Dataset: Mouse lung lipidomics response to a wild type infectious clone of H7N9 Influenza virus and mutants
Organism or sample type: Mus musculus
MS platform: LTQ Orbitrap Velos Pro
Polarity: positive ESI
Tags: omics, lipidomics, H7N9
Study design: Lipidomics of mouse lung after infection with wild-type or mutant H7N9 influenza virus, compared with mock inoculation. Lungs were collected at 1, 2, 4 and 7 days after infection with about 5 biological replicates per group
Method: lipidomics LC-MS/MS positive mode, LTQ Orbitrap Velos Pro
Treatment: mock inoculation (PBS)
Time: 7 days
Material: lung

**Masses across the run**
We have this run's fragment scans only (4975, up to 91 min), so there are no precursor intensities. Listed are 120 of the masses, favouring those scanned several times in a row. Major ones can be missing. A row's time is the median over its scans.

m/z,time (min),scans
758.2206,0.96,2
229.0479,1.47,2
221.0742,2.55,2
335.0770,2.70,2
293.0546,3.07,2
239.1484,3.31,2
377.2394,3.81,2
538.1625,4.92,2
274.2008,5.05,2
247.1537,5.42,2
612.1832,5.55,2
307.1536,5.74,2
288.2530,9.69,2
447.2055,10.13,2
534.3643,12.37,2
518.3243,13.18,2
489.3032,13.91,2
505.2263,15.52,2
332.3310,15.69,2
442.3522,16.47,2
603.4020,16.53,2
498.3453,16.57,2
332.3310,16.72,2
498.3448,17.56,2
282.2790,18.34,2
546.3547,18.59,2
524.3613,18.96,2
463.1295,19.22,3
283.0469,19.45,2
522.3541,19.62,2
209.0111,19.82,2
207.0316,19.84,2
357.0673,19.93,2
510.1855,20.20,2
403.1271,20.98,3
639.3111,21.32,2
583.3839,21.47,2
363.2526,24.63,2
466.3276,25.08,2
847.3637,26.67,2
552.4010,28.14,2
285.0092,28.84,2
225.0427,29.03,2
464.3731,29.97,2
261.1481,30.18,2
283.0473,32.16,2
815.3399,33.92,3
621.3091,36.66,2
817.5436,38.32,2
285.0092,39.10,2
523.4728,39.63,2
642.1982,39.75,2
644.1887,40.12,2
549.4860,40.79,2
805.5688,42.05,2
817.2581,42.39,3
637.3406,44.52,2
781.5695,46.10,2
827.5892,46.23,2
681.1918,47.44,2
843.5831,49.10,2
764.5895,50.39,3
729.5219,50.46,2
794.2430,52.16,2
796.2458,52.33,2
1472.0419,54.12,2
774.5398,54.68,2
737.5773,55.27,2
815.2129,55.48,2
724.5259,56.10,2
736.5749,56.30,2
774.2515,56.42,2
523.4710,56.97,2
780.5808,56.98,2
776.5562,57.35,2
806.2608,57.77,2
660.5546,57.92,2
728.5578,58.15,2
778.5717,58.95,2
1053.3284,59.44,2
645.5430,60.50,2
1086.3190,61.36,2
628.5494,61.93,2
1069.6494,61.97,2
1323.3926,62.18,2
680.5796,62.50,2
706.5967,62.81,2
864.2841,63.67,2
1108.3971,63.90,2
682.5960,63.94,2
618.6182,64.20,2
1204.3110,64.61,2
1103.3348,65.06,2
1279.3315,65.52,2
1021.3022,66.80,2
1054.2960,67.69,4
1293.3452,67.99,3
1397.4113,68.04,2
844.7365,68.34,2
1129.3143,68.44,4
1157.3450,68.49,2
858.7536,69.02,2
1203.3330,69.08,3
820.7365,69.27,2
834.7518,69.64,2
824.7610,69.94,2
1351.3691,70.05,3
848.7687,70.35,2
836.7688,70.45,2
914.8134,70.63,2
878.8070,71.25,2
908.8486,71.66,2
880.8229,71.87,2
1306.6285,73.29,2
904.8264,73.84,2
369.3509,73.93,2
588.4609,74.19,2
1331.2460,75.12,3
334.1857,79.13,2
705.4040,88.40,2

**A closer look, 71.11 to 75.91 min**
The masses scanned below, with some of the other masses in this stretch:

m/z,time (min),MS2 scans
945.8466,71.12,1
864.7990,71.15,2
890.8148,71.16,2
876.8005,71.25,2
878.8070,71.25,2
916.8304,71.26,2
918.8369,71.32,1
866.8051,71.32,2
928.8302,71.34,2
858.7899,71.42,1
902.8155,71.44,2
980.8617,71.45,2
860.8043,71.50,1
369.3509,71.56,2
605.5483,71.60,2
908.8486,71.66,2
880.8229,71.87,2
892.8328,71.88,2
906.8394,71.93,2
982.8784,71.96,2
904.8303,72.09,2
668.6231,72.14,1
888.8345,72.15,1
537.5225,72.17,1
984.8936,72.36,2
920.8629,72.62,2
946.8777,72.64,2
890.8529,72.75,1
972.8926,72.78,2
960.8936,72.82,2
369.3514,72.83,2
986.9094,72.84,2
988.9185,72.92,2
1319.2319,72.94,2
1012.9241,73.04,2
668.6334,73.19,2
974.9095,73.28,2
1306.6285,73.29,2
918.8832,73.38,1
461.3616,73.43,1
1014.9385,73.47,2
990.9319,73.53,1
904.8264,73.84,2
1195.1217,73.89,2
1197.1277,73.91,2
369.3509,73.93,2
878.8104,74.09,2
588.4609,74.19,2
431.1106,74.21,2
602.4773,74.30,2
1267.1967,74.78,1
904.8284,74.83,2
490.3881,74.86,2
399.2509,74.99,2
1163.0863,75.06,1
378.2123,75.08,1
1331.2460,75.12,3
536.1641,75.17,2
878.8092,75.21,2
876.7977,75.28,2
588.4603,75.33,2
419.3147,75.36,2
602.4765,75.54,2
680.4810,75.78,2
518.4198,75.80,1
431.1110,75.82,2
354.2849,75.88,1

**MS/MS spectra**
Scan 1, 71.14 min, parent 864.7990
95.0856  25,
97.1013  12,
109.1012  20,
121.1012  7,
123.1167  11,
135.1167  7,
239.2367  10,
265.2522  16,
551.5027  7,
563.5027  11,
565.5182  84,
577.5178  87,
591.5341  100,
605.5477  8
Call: Level 3: TG 51:1 | C54H102O6 | [M+NH4]+. Only the total of carbons and double bonds is known.
Peaks:
m/z 605.5477 C39H73O4+
m/z 591.5341 C38H71O4+
m/z 577.5178 C37H69O4+
m/z 565.5182 C36H69O4+
m/z 563.5027 C36H67O4+
m/z 551.5027 C35H67O4+
m/z 265.2522 C18H33O+
m/z 239.2367 C16H31O+
m/z 135.1167 C10H15+
m/z 123.1167 C9H15+
m/z 121.1012 C9H13+
m/z 109.1012 C8H13+
m/z 97.1013 C7H13+
m/z 95.0856 C7H11+

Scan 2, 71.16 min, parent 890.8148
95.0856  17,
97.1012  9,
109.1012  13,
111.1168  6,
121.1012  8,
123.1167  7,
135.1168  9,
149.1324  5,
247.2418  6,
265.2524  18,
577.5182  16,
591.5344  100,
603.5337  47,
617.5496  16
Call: [M+NH4]+ of TG 53:2, C56H104O6 (rule-based lipid annotation).
Peaks:
m/z 617.5496 C40H73O4+
m/z 603.5337 C39H71O4+
m/z 591.5344 C38H71O4+
m/z 577.5182 C37H69O4+
m/z 265.2524 C18H33O+
m/z 247.2418 C18H31+
m/z 149.1324 C11H17+
m/z 135.1168 C10H15+
m/z 123.1167 C9H15+
m/z 121.1012 C9H13+
m/z 111.1168 C8H15+
m/z 109.1012 C8H13+
m/z 97.1012 C7H13+
m/z 95.0856 C7H11+

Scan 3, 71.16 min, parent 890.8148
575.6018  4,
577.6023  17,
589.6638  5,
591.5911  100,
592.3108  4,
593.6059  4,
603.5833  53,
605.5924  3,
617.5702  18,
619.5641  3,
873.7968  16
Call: Composition C56H108NO6+; not identified further. This scan alone may not settle the call.

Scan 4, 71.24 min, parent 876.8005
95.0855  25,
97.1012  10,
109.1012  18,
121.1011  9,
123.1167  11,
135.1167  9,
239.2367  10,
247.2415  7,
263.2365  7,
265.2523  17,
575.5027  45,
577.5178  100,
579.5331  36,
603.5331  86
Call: Level 3: TG 52:2 | C55H102O6 | [M+NH4]+. Sum composition; the individual chains are not resolved.
Peaks:
m/z 603.5331 C39H71O4+
m/z 579.5331 C37H71O4+
m/z 577.5178 C37H69O4+
m/z 575.5027 C37H67O4+
m/z 265.2523 C18H33O+
m/z 263.2365 C18H31O+
m/z 247.2415 C18H31+
m/z 239.2367 C16H31O+
m/z 135.1167 C10H15+
m/z 123.1167 C9H15+
m/z 121.1011 C9H13+
m/z 109.1012 C8H13+
m/z 97.1012 C7H13+
m/z 95.0855 C7H11+

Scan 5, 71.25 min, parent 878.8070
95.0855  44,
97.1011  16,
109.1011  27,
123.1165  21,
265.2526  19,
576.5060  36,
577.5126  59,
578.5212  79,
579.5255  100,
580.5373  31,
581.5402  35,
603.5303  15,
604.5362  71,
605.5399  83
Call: Ion formula probably C55H106NO6+. What was isolated is the M+2 isotope of that ion.

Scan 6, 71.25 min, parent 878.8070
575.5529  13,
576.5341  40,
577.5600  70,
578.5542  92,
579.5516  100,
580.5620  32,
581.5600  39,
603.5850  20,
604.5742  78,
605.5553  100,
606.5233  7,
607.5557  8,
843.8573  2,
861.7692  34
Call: Ion formula probably C55H106NO6+. What was isolated is the M+2 isotope of that ion.

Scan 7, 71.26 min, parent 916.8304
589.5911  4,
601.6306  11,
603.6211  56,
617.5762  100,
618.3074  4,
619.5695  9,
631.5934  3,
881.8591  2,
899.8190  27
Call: Composition C58H110NO6+; not identified further. Likely class: Glycerolipids.
Peaks:
m/z 617.5762 C40H75NO3+•
m/z 601.6306 C42H81O+

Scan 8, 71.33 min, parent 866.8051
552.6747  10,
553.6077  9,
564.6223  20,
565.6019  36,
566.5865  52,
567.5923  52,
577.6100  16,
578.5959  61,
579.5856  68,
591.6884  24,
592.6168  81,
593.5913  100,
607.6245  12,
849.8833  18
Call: Ion formula probably C54H106NO6+. What was isolated is the M+2 isotope of that ion.

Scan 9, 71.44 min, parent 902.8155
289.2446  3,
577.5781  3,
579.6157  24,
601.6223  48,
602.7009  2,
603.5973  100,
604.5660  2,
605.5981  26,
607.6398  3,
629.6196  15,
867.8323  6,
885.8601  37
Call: Composition C57H108NO6+; not identified further.

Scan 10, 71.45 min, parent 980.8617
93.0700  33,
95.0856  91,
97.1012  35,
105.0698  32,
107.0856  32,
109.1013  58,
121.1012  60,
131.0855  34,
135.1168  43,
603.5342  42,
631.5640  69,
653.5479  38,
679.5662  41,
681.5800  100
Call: Lipid: TG 60:6 (C63H110O6, [M+NH4]+).
Peaks:
m/z 681.5800 C45H77O4+
m/z 679.5662 C45H75O4+
m/z 653.5479 C43H73O4+
m/z 631.5640 C41H75O4+
m/z 603.5342 C39H71O4+
m/z 135.1168 C10H15+
m/z 131.0855 C10H11+
m/z 121.1012 C9H13+
m/z 109.1013 C8H13+
m/z 107.0856 C8H11+
m/z 105.0698 C8H9+
m/z 97.1012 C7H13+
m/z 95.0856 C7H11+
m/z 93.0700 C7H9+

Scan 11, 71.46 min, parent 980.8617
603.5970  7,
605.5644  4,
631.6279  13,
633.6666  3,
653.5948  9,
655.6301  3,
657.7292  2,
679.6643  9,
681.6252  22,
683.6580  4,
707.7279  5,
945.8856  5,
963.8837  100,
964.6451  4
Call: Composition C63H114NO6+; not identified further. This scan alone may not settle the call. Much of the strong signal is not assigned to this ion.

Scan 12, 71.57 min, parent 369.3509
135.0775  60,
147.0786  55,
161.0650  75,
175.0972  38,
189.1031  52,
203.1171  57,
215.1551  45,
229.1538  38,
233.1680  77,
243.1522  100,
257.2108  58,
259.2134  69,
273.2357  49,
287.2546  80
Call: Composition C27H45+; not identified further. This scan alone may not settle the call. Much of the strong signal is not assigned to this ion.

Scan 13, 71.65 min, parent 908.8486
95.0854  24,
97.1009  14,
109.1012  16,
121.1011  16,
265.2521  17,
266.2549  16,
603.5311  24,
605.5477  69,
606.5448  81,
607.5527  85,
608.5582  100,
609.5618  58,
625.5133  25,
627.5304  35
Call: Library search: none. Formula: undetermined. Fragments with one fitting formula: 121.1011 C9H13+, 109.1012 C8H13+, 97.1009 C7H13+, 95.0854 C7H11+.

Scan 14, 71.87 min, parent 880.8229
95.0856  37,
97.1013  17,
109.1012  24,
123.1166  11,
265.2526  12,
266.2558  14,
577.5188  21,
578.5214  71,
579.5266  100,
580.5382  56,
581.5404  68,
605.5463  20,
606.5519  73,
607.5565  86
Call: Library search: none. Formula: undetermined. Fragments with one fitting formula: 123.1166 C9H15+, 109.1012 C8H13+, 97.1013 C7H13+, 95.0856 C7H11+.

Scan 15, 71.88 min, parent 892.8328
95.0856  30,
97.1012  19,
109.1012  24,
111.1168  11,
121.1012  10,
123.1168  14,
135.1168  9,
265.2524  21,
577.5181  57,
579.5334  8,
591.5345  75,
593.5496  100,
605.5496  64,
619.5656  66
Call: Lipid: TG 53:1 (C56H106O6, [M+NH4]+).
Peaks:
m/z 619.5656 C40H75O4+
m/z 605.5496 C39H73O4+
m/z 593.5496 C38H73O4+
m/z 591.5345 C38H71O4+
m/z 579.5334 C37H71O4+
m/z 577.5181 C37H69O4+
m/z 265.2524 C18H33O+
m/z 135.1168 C10H15+
m/z 123.1168 C9H15+
m/z 121.1012 C9H13+
m/z 111.1168 C8H15+
m/z 109.1012 C8H13+
m/z 97.1012 C7H13+
m/z 95.0856 C7H11+

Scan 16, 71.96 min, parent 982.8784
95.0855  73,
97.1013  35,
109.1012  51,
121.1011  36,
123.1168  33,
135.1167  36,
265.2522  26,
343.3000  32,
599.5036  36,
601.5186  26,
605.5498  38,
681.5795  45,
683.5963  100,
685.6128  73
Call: triacylglycerol; TG 60:5; C63H112O6; [M+NH4]+. Sum composition; the individual chains are not resolved.
Peaks:
m/z 685.6128 C45H81O4+
m/z 683.5963 C45H79O4+
m/z 681.5795 C45H77O4+
m/z 605.5498 C39H73O4+
m/z 601.5186 C39H69O4+
m/z 599.5036 C39H67O4+
m/z 343.3000 C24H39O+
m/z 265.2522 C18H33O+
m/z 135.1167 C10H15+
m/z 123.1168 C9H15+
m/z 121.1011 C9H13+
m/z 109.1012 C8H13+
m/z 97.1013 C7H13+
m/z 95.0855 C7H11+

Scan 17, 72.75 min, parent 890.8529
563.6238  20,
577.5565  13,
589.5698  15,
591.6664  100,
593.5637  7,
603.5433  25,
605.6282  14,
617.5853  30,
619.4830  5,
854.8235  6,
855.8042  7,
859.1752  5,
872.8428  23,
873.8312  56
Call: Composition C57H112NO5+; not identified further.
Peaks:
m/z 872.8428 C57H110NO4+ (H2O lost)
m/z 617.5853 C41H77O3+
m/z 577.5565 C38H73O3+

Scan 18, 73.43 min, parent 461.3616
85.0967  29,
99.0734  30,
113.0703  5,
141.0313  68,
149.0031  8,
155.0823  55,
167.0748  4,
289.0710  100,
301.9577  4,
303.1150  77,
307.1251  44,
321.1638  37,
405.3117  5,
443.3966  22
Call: Ion formula probably C29H49O4+. This spectrum alone may not be enough to confirm it. Much of the strong signal is not assigned to this ion.

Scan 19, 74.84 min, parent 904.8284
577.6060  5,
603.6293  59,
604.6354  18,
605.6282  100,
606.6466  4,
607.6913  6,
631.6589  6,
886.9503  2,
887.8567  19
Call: Composition C57H110NO6+; not identified further. This scan alone may not settle the call.

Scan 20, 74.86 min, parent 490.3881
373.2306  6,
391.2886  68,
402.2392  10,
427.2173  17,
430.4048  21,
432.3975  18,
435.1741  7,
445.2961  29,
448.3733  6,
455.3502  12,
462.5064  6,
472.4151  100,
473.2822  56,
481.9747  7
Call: Ion formula probably C30H52NO4+.

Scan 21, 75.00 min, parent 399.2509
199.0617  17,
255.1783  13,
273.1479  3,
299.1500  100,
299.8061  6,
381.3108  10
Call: Composition C18H40O7P+; not identified further. This scan alone may not settle the call. Much of the strong signal is not assigned to this ion.

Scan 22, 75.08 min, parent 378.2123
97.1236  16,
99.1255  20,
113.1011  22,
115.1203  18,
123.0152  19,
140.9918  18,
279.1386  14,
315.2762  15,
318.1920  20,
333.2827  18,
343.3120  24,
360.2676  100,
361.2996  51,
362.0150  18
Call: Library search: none. Formula: undetermined. Losses from the precursor: C2H4O2 to 318.1920.

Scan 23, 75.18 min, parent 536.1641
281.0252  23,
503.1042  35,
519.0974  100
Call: Likely siloxane background ion. This scan alone may not settle the call.

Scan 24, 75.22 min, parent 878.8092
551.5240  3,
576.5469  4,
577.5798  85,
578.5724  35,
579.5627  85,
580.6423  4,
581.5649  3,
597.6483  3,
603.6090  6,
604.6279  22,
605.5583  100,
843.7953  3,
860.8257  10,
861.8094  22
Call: Ion formula probably C55H106NO6+. What was isolated is the M+2 isotope of that ion.

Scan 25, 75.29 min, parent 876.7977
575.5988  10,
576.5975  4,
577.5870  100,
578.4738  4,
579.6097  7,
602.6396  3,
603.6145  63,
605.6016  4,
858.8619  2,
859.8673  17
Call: Composition C55H106NO6+; not identified further. This scan alone may not settle the call.

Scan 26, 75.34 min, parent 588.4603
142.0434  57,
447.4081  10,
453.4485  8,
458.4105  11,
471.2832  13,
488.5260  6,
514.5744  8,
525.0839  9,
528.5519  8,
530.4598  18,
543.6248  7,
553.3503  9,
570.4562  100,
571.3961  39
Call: Ion formula probably C36H62NO5+.

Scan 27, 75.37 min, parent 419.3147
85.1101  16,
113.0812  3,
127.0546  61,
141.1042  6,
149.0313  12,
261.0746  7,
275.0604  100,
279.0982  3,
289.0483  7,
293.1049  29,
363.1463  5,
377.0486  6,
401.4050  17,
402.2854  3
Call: Composition C26H43O4+; not identified further. This scan alone may not settle the call. Much of the strong signal is not assigned to this ion.

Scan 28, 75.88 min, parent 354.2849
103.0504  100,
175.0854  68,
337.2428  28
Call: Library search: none. Ranked ion formulas (unconfirmed): C18H36N5O2+ 0.09. Fragments with one fitting formula: 103.0504 C3H7N2O2+.

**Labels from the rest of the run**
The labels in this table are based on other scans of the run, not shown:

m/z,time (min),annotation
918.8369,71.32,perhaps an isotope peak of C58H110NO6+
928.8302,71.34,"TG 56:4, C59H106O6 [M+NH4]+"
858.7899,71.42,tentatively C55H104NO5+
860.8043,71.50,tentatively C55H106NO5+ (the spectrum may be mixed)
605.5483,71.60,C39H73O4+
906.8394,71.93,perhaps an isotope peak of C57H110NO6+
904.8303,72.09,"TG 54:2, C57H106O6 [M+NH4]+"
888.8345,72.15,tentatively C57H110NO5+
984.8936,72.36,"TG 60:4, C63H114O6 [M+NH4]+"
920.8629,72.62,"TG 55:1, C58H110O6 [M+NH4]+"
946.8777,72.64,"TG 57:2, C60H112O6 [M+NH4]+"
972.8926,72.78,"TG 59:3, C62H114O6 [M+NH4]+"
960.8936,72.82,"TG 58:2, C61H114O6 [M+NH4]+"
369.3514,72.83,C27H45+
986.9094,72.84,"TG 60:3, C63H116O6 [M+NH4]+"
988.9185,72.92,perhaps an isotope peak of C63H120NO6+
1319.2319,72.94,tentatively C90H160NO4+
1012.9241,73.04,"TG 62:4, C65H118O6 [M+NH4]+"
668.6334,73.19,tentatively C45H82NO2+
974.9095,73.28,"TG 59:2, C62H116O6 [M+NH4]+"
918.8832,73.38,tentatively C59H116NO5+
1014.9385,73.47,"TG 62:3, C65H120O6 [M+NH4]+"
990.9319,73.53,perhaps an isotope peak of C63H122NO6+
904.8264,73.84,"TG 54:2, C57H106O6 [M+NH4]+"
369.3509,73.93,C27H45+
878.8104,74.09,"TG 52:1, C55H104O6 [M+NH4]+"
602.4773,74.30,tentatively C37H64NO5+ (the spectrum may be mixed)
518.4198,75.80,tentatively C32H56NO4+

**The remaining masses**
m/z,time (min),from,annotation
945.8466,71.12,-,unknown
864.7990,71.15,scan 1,"TG 51:1, C54H102O6 [M+NH4]+"
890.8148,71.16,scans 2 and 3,"TG 53:2, C56H104O6 [M+NH4]+"
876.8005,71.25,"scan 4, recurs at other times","TG 52:2, C55H102O6 [M+NH4]+ (perhaps background, or a peak's tail)"
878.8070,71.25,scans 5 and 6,perhaps an isotope peak of C55H106NO6+
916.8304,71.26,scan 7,C58H110NO6+
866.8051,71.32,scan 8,perhaps an isotope peak of C54H106NO6+
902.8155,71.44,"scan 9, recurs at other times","probably C57H108NO6+ (perhaps background, or a peak's tail)"
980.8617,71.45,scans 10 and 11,"TG 60:6, C63H110O6 [M+NH4]+"
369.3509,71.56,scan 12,probably C27H45+ (the spectrum may be mixed)
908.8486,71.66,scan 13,unknown
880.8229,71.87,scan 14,unknown
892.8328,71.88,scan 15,"TG 53:1, C56H106O6 [M+NH4]+"
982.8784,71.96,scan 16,"TG 60:5, C63H112O6 [M+NH4]+"
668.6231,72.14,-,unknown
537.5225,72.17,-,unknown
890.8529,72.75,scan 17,C57H112NO5+
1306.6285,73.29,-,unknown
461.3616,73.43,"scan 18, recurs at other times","tentatively C29H49O4+ (the spectrum may be mixed) (perhaps background, or a peak's tail)"
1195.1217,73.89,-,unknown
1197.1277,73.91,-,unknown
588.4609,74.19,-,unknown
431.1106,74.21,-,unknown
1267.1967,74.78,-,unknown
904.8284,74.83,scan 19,probably C57H110NO6+
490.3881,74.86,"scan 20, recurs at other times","tentatively C30H52NO4+ (perhaps background, or a peak's tail)"
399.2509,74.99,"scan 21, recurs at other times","probably C18H40O7P+ (the spectrum may be mixed) (perhaps background, or a peak's tail)"
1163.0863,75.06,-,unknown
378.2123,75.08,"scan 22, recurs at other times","unknown (perhaps background, or a peak's tail)"
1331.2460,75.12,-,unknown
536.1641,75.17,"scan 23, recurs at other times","probably a siloxane background ion (perhaps background, or a peak's tail)"
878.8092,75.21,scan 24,perhaps an isotope peak of C55H106NO6+
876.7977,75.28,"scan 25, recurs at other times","probably C55H106NO6+ (perhaps background, or a peak's tail)"
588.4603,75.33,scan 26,tentatively C36H62NO5+
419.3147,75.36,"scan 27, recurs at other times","probably C26H43O4+ (the spectrum may be mixed) (perhaps background, or a peak's tail)"
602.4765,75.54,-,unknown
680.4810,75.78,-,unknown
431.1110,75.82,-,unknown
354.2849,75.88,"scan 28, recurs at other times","unknown (perhaps background, or a peak's tail)"